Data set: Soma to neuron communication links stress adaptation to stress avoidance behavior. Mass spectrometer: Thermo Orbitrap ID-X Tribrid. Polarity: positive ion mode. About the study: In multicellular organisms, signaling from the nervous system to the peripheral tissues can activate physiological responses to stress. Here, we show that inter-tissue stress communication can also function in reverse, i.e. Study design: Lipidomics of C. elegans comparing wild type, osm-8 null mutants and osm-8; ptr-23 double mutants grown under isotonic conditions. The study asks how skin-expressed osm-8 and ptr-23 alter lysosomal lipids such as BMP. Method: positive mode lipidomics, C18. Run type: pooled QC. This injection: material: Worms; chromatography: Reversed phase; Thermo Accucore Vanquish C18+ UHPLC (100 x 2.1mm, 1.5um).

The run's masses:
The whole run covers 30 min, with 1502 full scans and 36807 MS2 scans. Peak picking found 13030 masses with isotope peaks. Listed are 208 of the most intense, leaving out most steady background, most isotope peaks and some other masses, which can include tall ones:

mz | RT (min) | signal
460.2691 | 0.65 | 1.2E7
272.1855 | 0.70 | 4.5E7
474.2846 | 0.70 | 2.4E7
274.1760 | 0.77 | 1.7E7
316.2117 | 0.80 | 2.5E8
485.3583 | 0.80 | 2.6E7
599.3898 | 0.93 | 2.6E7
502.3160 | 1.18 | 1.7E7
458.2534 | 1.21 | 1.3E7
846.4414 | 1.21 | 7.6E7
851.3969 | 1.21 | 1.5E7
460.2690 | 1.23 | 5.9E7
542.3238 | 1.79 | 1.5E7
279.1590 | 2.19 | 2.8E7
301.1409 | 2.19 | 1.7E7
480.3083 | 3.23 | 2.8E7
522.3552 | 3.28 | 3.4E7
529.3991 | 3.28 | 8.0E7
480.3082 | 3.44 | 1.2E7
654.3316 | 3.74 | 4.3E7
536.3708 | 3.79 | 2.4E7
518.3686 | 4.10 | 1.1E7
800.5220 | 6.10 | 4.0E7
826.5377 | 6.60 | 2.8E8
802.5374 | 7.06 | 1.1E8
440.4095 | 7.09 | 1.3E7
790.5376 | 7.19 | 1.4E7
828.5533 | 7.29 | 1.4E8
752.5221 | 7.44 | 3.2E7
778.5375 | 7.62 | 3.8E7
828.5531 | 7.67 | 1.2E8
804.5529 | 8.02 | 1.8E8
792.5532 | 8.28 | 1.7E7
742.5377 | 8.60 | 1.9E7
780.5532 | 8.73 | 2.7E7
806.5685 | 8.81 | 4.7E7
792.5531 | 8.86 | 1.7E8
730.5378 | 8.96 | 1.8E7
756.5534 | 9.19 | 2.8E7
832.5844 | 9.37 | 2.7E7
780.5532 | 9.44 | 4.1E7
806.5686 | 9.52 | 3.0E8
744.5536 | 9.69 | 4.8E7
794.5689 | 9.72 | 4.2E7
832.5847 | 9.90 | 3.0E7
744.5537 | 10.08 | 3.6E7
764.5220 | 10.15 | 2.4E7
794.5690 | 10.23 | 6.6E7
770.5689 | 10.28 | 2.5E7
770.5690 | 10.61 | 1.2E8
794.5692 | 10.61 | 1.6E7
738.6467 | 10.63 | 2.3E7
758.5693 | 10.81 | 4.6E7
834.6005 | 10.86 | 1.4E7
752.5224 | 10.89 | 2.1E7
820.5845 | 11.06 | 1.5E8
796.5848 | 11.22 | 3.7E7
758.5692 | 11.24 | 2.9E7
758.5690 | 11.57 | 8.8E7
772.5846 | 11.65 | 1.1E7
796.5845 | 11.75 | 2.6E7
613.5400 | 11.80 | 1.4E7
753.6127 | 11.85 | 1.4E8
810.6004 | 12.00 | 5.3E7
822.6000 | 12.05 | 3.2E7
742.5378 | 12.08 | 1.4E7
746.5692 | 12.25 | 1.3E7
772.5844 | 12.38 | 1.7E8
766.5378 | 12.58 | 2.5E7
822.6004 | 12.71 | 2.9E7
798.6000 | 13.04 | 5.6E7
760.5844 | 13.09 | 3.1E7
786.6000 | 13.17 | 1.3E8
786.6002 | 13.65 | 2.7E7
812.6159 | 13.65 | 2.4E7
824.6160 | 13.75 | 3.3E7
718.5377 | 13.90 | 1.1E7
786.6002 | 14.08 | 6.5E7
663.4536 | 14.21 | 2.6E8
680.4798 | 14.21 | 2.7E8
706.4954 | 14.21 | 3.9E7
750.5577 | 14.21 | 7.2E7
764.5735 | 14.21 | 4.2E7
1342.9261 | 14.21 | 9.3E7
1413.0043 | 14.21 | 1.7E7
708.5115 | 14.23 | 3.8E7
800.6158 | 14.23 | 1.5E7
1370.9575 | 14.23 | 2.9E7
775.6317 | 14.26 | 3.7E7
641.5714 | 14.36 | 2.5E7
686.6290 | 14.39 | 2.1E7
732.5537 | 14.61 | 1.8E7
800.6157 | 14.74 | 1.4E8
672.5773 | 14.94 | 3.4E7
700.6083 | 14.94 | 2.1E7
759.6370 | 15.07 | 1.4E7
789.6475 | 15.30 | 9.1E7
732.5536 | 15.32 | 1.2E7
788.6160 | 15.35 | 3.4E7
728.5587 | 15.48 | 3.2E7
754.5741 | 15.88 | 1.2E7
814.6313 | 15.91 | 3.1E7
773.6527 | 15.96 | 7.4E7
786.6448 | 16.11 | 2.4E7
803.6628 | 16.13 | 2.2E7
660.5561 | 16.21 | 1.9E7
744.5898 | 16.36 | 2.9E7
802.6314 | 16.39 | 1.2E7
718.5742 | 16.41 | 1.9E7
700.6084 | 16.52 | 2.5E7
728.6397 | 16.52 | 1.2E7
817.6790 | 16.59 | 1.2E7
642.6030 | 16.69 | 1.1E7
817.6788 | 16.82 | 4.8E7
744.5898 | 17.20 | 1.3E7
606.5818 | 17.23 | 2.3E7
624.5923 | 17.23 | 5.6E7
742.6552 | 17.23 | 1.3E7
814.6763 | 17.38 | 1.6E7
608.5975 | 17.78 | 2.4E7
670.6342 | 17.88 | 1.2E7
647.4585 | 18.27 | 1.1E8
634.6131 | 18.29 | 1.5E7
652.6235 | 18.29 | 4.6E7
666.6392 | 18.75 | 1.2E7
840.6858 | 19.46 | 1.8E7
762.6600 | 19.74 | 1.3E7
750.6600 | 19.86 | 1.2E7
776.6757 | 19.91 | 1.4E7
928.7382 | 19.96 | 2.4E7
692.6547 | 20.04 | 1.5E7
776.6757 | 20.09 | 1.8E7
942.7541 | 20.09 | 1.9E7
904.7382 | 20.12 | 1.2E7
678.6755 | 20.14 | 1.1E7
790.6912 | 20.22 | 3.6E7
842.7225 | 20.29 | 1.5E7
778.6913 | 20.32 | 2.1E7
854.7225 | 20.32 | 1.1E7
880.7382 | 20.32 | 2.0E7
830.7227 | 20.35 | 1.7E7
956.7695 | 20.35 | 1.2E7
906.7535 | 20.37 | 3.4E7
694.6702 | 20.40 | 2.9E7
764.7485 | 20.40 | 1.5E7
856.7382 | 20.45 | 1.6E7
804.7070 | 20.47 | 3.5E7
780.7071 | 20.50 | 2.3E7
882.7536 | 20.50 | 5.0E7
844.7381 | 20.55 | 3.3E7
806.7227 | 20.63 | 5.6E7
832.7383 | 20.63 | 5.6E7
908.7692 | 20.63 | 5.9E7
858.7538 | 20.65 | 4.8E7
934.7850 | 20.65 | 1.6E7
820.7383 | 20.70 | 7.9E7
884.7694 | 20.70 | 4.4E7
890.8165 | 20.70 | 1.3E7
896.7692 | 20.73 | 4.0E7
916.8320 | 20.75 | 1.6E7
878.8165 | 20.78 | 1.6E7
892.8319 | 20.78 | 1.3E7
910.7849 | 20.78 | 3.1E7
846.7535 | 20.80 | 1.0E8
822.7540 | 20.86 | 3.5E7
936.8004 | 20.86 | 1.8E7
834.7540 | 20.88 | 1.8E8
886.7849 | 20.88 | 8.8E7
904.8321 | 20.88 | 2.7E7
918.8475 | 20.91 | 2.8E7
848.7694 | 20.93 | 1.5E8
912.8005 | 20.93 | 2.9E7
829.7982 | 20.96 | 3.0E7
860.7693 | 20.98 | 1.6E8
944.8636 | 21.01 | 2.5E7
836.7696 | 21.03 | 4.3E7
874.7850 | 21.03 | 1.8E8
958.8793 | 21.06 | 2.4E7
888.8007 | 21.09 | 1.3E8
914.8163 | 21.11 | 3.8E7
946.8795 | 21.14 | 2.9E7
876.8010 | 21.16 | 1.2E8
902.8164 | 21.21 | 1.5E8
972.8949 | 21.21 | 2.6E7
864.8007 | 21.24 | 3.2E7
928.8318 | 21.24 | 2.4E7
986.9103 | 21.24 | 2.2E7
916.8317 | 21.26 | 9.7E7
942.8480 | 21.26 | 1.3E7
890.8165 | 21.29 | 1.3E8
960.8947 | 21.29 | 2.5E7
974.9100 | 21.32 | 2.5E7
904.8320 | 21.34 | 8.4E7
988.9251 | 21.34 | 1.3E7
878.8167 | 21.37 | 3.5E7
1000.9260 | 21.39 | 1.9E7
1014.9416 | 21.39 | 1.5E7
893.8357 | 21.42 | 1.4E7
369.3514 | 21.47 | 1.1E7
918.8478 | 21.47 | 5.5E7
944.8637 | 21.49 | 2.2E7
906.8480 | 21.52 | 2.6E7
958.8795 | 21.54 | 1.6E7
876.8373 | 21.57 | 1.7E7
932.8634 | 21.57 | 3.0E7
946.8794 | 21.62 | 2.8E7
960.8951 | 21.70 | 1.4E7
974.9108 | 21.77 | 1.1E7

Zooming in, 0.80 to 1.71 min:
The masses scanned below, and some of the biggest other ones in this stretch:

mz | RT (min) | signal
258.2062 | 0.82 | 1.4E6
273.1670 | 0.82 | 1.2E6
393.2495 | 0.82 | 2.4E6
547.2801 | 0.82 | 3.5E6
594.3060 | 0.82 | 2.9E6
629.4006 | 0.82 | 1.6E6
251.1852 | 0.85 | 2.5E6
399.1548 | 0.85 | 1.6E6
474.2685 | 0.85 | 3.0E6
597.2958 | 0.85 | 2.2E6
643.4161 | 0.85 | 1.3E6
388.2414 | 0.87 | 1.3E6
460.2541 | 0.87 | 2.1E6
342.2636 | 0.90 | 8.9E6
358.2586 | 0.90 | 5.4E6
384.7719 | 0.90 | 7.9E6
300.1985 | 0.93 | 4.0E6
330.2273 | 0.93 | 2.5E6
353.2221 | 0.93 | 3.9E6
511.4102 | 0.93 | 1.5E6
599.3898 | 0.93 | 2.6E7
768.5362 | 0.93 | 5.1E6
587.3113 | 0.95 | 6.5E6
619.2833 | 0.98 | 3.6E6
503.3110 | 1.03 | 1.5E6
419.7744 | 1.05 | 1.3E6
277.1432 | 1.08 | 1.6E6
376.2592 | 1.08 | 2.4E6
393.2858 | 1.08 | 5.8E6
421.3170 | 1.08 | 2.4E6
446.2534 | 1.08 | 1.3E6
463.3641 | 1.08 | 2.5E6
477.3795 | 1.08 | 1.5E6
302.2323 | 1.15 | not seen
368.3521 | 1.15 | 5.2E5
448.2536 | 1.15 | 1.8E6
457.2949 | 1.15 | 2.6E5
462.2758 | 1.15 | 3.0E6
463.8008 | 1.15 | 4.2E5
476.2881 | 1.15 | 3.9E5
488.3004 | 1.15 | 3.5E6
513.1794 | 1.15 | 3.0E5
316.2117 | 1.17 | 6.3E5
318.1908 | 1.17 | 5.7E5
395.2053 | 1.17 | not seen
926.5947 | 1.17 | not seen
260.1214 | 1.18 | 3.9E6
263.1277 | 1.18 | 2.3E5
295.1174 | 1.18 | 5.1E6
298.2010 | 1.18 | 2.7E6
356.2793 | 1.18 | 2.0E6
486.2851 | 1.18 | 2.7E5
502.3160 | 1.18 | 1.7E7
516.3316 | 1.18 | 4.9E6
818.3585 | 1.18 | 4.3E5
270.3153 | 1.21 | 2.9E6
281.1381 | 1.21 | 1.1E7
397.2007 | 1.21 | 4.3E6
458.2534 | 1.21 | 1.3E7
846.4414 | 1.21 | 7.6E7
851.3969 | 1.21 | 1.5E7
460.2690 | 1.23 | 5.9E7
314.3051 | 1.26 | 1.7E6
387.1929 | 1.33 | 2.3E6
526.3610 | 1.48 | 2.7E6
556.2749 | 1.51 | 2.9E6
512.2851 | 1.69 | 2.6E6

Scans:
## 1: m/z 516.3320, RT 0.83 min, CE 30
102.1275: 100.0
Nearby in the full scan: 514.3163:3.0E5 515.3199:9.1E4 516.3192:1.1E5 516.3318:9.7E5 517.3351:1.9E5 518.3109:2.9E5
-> Precursor ion composition C30H46NO6+; no structure assigned.
Peak formulas, by exact mass:
  102.1275: C6H16N+

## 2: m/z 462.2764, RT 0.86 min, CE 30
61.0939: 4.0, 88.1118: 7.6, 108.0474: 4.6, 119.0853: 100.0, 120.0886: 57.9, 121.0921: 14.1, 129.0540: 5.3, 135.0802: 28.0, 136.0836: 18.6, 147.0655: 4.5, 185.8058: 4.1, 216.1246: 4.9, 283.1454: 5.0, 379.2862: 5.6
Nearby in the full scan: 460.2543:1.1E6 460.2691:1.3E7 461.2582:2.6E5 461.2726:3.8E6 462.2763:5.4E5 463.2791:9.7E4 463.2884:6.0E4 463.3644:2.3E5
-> Low-mass fragments fit 135.0802 C9H11O+, 129.0540 C6H9O3+, 119.0853 C9H11+, 88.1118 C5H14N+. Formula: undetermined. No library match.

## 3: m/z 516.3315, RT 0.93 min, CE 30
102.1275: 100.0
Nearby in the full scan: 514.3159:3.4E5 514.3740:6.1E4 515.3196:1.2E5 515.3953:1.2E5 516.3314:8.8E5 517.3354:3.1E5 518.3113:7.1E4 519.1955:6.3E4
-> Level 4: C30H46NO6+.
Peak formulas, by exact mass:
  102.1275: C6H16N+

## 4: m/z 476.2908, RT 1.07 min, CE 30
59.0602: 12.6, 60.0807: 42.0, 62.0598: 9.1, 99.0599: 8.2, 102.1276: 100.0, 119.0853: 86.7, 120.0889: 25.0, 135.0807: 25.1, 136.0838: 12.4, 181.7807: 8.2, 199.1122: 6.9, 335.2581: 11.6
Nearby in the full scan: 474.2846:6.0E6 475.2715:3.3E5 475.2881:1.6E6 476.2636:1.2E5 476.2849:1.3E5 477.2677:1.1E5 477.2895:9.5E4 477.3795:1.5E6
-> Formula candidates: C29H38N3O3+ 0.67. The first would be C29H37N3O3 as [M+H]+. Assuming C29H38N3O3+: peaks explained: 199.1122 C14H15O+, 135.0807 C9H11O+, 119.0853 C9H11+, 102.1276 C6H16N+, 62.0598 C2H8NO+, 60.0807 C3H10N+, 59.0602 C2H7N2+. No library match.

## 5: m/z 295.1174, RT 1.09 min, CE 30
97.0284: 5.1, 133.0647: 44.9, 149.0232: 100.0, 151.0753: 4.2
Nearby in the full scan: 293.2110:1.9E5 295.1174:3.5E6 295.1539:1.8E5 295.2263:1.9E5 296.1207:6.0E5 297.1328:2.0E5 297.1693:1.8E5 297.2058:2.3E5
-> Tentative composition C15H19O6+. (p = 0.83).
Peak formulas, by exact mass:
  97.0284: C5H5O2+ loss of C10H14O4
  133.0647: C9H9O+ loss of C6H10O5
  149.0232: C8H5O3+ loss of C7H14O3
  151.0753: C9H11O2+ loss of C6H8O4

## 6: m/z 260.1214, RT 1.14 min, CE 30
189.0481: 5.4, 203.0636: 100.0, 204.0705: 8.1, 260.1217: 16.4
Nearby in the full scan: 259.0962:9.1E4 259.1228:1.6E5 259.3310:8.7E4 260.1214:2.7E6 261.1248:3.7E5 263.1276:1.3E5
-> C14H18N3S+ fits the precursor's mass; [M+H]+ of C14H17N3S. Structure not assigned.
Peak formulas, by exact mass:
  189.0481: C10H9N2S+ loss of C4H9N
  203.0636: C11H11N2S+ loss of C3H7N
  260.1217: precursor

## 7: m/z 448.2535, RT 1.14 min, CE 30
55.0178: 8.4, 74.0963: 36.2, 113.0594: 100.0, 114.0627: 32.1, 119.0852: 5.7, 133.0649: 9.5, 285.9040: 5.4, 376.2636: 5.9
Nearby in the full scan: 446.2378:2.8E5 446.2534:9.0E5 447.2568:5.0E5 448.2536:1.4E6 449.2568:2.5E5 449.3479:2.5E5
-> Ion formula C21H38NO9+; adduct and structure open. This ion alone may not settle the call. (p = 0.94).
Peak formulas, by exact mass:
  55.0178: C3H3O+
  74.0963: C4H12N+
  113.0594: C6H9O2+
  119.0852: C9H11+
  133.0649: C9H9O+

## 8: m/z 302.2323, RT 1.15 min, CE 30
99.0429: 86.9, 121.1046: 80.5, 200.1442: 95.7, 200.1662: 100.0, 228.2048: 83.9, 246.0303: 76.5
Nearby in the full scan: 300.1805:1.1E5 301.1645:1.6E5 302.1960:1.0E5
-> Tentative composition C16H32NO4+. This scan alone may not settle the call.

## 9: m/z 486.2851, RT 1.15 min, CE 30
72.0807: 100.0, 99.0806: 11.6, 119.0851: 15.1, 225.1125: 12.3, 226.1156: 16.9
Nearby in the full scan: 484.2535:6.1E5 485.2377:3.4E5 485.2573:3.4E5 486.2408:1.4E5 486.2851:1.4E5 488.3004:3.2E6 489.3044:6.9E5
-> Low-mass fragments fit 119.0851 C9H11+, 99.0806 C6H11O+, 72.0807 C4H10N+. Formula: undetermined. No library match. The spectrum may be mixed.

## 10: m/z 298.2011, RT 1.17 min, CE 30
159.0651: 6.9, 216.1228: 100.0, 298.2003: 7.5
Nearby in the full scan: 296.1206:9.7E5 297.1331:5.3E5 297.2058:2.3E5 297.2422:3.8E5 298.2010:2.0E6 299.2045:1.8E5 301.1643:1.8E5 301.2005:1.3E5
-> Ion formula C16H28NO4+; adduct and structure open. (p = 1.00).
Peak formulas, by exact mass:
  159.0651: C7H11O4+ loss of C9H17N
  216.1228: C10H18NO4+ loss of C6H10
  298.2003: precursor

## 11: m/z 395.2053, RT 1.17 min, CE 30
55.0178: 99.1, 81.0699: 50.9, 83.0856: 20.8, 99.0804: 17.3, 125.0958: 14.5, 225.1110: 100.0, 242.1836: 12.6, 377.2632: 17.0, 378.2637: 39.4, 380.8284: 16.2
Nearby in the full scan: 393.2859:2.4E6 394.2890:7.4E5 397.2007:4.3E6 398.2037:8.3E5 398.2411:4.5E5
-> Tentative composition C21H31O7+. (p = 0.85).
Peak formulas, by exact mass:
  55.0178: C3H3O+
  81.0699: C6H9+
  83.0856: C6H11+
  99.0804: C6H11O+
  125.0958: C8H13O+
  225.1110: C12H17O4+ loss of C9H14O3

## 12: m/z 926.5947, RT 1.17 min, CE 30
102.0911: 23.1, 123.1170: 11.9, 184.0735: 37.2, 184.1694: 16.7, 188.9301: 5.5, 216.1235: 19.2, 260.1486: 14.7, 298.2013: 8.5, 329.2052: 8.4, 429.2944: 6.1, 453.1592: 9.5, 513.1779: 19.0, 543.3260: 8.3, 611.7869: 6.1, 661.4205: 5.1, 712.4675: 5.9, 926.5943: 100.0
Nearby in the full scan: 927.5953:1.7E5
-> Low-mass fragments fit 123.1170 C9H15+, 102.0911 C5H12NO+. Formula: undetermined. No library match.

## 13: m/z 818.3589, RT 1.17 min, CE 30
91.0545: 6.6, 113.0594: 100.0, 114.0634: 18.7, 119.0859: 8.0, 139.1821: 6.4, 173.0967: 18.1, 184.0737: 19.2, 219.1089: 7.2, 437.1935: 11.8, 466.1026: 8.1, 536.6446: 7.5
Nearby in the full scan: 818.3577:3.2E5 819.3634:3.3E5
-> Low-mass fragments fit 113.0594 C6H9O2+, 91.0545 C7H7+. Formula: undetermined. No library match.

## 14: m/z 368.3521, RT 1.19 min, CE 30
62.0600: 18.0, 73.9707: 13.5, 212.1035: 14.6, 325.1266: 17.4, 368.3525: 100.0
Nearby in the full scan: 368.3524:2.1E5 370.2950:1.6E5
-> Tentative composition C23H46NO2+. This scan alone may not settle the call.

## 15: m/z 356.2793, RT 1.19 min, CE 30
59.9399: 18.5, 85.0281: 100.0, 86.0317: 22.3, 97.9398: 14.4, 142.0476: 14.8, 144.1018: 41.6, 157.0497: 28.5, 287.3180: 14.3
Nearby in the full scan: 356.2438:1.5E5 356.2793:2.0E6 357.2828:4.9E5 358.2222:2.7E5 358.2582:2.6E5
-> A weak lead: CAR 13:1, C20H38NO4, [M]+. (p = 0.51).
Peak formulas, by exact mass:
  85.0281: C4H5O2+
  144.1018: C7H14NO2+
  157.0497: C7H9O4+ loss of C13H29N

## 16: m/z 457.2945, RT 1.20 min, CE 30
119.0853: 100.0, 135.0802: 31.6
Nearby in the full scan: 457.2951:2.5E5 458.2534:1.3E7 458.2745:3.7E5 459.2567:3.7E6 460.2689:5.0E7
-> Level 4: C28H41O5+.
Peak formulas, by exact mass:
  119.0853: C9H11+
  135.0802: C9H11O+

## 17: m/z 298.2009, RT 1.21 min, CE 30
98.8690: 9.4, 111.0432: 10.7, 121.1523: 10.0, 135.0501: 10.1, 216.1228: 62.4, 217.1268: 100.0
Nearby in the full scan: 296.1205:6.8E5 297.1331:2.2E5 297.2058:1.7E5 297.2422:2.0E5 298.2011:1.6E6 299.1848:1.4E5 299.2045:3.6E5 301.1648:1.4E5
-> Tentative composition C16H28NO4+. This ion alone may not settle the call. Much of the strong signal is not assigned to this ion.

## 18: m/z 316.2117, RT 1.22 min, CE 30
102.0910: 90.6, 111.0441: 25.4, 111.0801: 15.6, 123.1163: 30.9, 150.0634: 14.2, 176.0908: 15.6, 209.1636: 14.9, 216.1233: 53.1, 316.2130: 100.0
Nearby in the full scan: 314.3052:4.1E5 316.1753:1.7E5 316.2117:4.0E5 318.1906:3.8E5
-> [M+H]+ of C16H29NO5; best candidate, uncertain: COC(=O)CCC(=O)OCCN1C(C)(C)CC(O)CC1(C)C. (p = 0.63).
Peak formulas, by exact mass:
  102.0910: C5H12NO+
  111.0441: C6H7O2+
  111.0801: C7H11O+
  123.1163: C9H15+ loss of C7H15NO5
  176.0908: C7H14NO4+ loss of C9H16O
  216.1233: C10H18NO4+ loss of C6H12O
  316.2130: precursor
Ranked candidates for C16H29NO5 [M+H]+:
  COC(=O)CCC(=O)OCCN1C(C)(C)CC(O)CC1(C)C 63%
  not listed 37%

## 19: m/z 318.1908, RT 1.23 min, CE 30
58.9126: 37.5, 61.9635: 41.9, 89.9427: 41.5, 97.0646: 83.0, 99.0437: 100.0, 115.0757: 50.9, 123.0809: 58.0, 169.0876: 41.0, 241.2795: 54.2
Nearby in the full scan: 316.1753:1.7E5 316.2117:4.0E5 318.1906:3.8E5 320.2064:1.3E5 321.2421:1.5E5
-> Tentative composition C15H28NO6+. This scan alone may not settle the call. (p = 0.83).
Peak formulas, by exact mass:
  97.0646: C6H9O+
  99.0437: C5H7O2+
  115.0757: C6H11O2+
  123.0809: C8H11O+ loss of C7H17NO5
  169.0876: C12H11N+•

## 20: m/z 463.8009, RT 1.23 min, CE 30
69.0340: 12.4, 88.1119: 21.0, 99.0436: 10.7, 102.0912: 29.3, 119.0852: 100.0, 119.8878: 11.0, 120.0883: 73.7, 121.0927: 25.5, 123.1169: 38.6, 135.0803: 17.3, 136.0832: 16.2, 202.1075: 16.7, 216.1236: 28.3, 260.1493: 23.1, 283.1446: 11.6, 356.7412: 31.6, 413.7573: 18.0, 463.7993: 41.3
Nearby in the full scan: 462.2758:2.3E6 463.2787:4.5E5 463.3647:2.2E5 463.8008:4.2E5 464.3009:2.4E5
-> Low-mass fragments fit 135.0803 C9H11O+, 123.1169 C9H15+, 119.0852 C9H11+, 102.0912 C5H12NO+, 99.0436 C5H7O2+, 88.1119 C5H14N+. Formula: undetermined. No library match. The spectrum may be mixed.

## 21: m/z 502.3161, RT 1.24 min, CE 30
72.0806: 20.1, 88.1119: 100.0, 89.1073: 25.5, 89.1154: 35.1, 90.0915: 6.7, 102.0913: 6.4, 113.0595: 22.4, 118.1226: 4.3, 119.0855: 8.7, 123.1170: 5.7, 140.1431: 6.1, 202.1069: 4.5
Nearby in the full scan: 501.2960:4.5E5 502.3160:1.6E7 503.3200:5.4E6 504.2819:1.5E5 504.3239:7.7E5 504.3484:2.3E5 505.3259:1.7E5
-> Low-mass fragments fit 140.1431 C9H18N+, 123.1170 C9H15+, 119.0855 C9H11+, 113.0595 C6H9O2+, 102.0913 C5H12NO+, 90.0915 C4H12NO+, 89.1073 C4H13N2+, 88.1119 C5H14N+, 72.0806 C4H10N+. Formula: undetermined. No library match.

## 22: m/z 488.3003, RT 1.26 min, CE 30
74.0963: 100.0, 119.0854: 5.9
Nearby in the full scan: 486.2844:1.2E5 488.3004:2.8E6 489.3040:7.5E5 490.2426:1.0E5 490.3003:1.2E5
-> Tentative composition C28H42NO6+. This scan alone may not settle the call. (p = 0.79).
Peak formulas, by exact mass:
  74.0963: C4H12N+
  119.0854: C9H11+

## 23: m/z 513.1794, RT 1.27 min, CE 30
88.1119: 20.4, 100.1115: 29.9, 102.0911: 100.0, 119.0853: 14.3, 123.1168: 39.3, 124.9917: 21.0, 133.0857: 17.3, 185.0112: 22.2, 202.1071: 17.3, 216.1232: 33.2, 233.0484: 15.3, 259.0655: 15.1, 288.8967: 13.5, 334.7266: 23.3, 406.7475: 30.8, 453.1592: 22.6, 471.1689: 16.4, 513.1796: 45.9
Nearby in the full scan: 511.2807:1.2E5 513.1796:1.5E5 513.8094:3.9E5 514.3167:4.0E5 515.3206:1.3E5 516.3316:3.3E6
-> Low-mass fragments fit 133.0857 C6H13O3+, 123.1168 C9H15+, 119.0853 C9H11+, 102.0911 C5H12NO+, 100.1115 C6H14N+, 88.1119 C5H14N+. Often a marker: 133.0857 (polyethylene glycol unit); isomers are possible. Formula: undetermined. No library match. The spectrum may be mixed.

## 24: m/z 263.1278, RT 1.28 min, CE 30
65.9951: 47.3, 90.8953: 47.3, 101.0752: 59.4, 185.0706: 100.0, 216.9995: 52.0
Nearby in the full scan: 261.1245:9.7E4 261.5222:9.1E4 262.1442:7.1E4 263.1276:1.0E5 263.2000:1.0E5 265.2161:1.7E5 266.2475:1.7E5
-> Tentative composition C15H19O4+. This scan alone may not settle the call. Much of the strong signal is not assigned to this ion.

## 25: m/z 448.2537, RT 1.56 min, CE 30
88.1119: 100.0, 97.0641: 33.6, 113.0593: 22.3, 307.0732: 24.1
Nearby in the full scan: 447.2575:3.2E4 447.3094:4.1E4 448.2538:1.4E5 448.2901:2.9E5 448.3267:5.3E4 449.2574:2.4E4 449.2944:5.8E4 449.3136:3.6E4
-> Tentative composition C21H38NO9+. This ion alone may not settle the call. (p = 0.74) The spectrum may be mixed.
Peak formulas, by exact mass:
  88.1119: C5H14N+
  97.0641: C6H9O+
  113.0593: C6H9O2+

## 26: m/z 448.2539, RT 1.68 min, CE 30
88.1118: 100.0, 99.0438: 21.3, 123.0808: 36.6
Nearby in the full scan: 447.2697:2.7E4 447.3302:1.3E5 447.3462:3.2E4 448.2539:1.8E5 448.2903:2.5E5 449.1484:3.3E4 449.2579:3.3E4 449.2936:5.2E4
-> Tentative composition C21H38NO9+. This ion alone may not settle the call. (p = 0.78) The spectrum may be mixed.
Peak formulas, by exact mass:
  88.1118: C5H14N+
  99.0438: C5H7O2+
  123.0808: C8H11O+

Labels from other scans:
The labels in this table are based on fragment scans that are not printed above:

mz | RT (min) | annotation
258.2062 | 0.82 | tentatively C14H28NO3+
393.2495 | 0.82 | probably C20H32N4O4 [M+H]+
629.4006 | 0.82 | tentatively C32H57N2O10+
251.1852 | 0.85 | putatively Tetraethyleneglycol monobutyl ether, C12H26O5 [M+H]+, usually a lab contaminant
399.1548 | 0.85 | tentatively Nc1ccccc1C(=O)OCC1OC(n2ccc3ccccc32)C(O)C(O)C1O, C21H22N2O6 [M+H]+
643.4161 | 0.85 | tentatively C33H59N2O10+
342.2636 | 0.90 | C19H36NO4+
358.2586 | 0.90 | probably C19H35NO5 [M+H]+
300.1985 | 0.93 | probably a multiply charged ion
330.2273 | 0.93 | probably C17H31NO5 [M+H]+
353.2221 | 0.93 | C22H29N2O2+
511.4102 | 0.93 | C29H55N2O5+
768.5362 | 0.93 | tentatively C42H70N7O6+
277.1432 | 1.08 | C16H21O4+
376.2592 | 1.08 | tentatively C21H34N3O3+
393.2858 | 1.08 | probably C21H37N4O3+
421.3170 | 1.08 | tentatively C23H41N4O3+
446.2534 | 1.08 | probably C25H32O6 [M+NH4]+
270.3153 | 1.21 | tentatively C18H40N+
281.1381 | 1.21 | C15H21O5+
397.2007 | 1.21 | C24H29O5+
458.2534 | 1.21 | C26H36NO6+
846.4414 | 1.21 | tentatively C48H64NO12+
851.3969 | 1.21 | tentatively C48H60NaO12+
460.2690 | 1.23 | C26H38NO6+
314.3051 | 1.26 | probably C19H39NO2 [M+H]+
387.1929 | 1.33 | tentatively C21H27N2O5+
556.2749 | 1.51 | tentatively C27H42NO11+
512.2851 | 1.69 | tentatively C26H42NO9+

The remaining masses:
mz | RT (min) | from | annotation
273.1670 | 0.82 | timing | probably [M+Na]+ of the molecule that gives 251.1852 (putatively Tetraethyleneglycol monobutyl ether), usually a lab contaminant
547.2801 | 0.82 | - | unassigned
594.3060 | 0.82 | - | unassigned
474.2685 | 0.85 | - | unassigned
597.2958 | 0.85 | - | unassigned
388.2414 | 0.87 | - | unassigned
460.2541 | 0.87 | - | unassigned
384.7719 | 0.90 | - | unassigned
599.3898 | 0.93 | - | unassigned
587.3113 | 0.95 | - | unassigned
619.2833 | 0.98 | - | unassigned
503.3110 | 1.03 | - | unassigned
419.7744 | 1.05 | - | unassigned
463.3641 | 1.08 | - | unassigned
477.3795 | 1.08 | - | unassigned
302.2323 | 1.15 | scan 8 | tentatively C16H32NO4+ (not in the survey scan, so doubtful)
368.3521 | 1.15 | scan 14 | tentatively C23H46NO2+
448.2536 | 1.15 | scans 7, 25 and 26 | probably C21H38NO9+
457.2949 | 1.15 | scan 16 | C28H41O5+
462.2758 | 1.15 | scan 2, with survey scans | probably an isotope peak of 460.2690
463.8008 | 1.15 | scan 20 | unassigned
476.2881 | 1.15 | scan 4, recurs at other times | unassigned (perhaps background, or a peak's tail)
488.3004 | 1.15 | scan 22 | tentatively C28H42NO6+
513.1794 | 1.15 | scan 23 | unassigned
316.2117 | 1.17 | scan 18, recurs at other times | tentatively COC(=O)CCC(=O)OCCN1C(C)(C)CC(O)CC1(C)C, C16H29NO5 [M+H]+, usually a lab contaminant (perhaps background, or a peak's tail)
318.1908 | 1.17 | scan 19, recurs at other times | tentatively C15H28NO6+ (perhaps background, or a peak's tail)
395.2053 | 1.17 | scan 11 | tentatively C21H31O7+ (not in the survey scan, so doubtful)
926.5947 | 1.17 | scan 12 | unassigned
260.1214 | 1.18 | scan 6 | probably C14H17N3S [M+H]+
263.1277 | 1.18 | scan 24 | tentatively C15H19O4+ (the spectrum may be mixed)
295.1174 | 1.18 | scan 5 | tentatively C15H19O6+
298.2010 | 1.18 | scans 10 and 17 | C16H28NO4+
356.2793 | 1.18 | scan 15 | tentatively CAR 13:1, C20H38NO4 [M]+
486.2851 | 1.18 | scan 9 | unassigned
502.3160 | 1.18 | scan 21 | unassigned
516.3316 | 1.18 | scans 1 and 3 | C30H46NO6+
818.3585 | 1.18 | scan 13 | unassigned
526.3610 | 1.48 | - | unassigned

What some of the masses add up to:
- At 0.85 min, 2 masses probably come from one molecule, putatively Tetraethyleneglycol monobutyl ether (C12H26O5), usually a lab contaminant: 251.1852 [M+H]+ and 273.1670 [M+Na]+.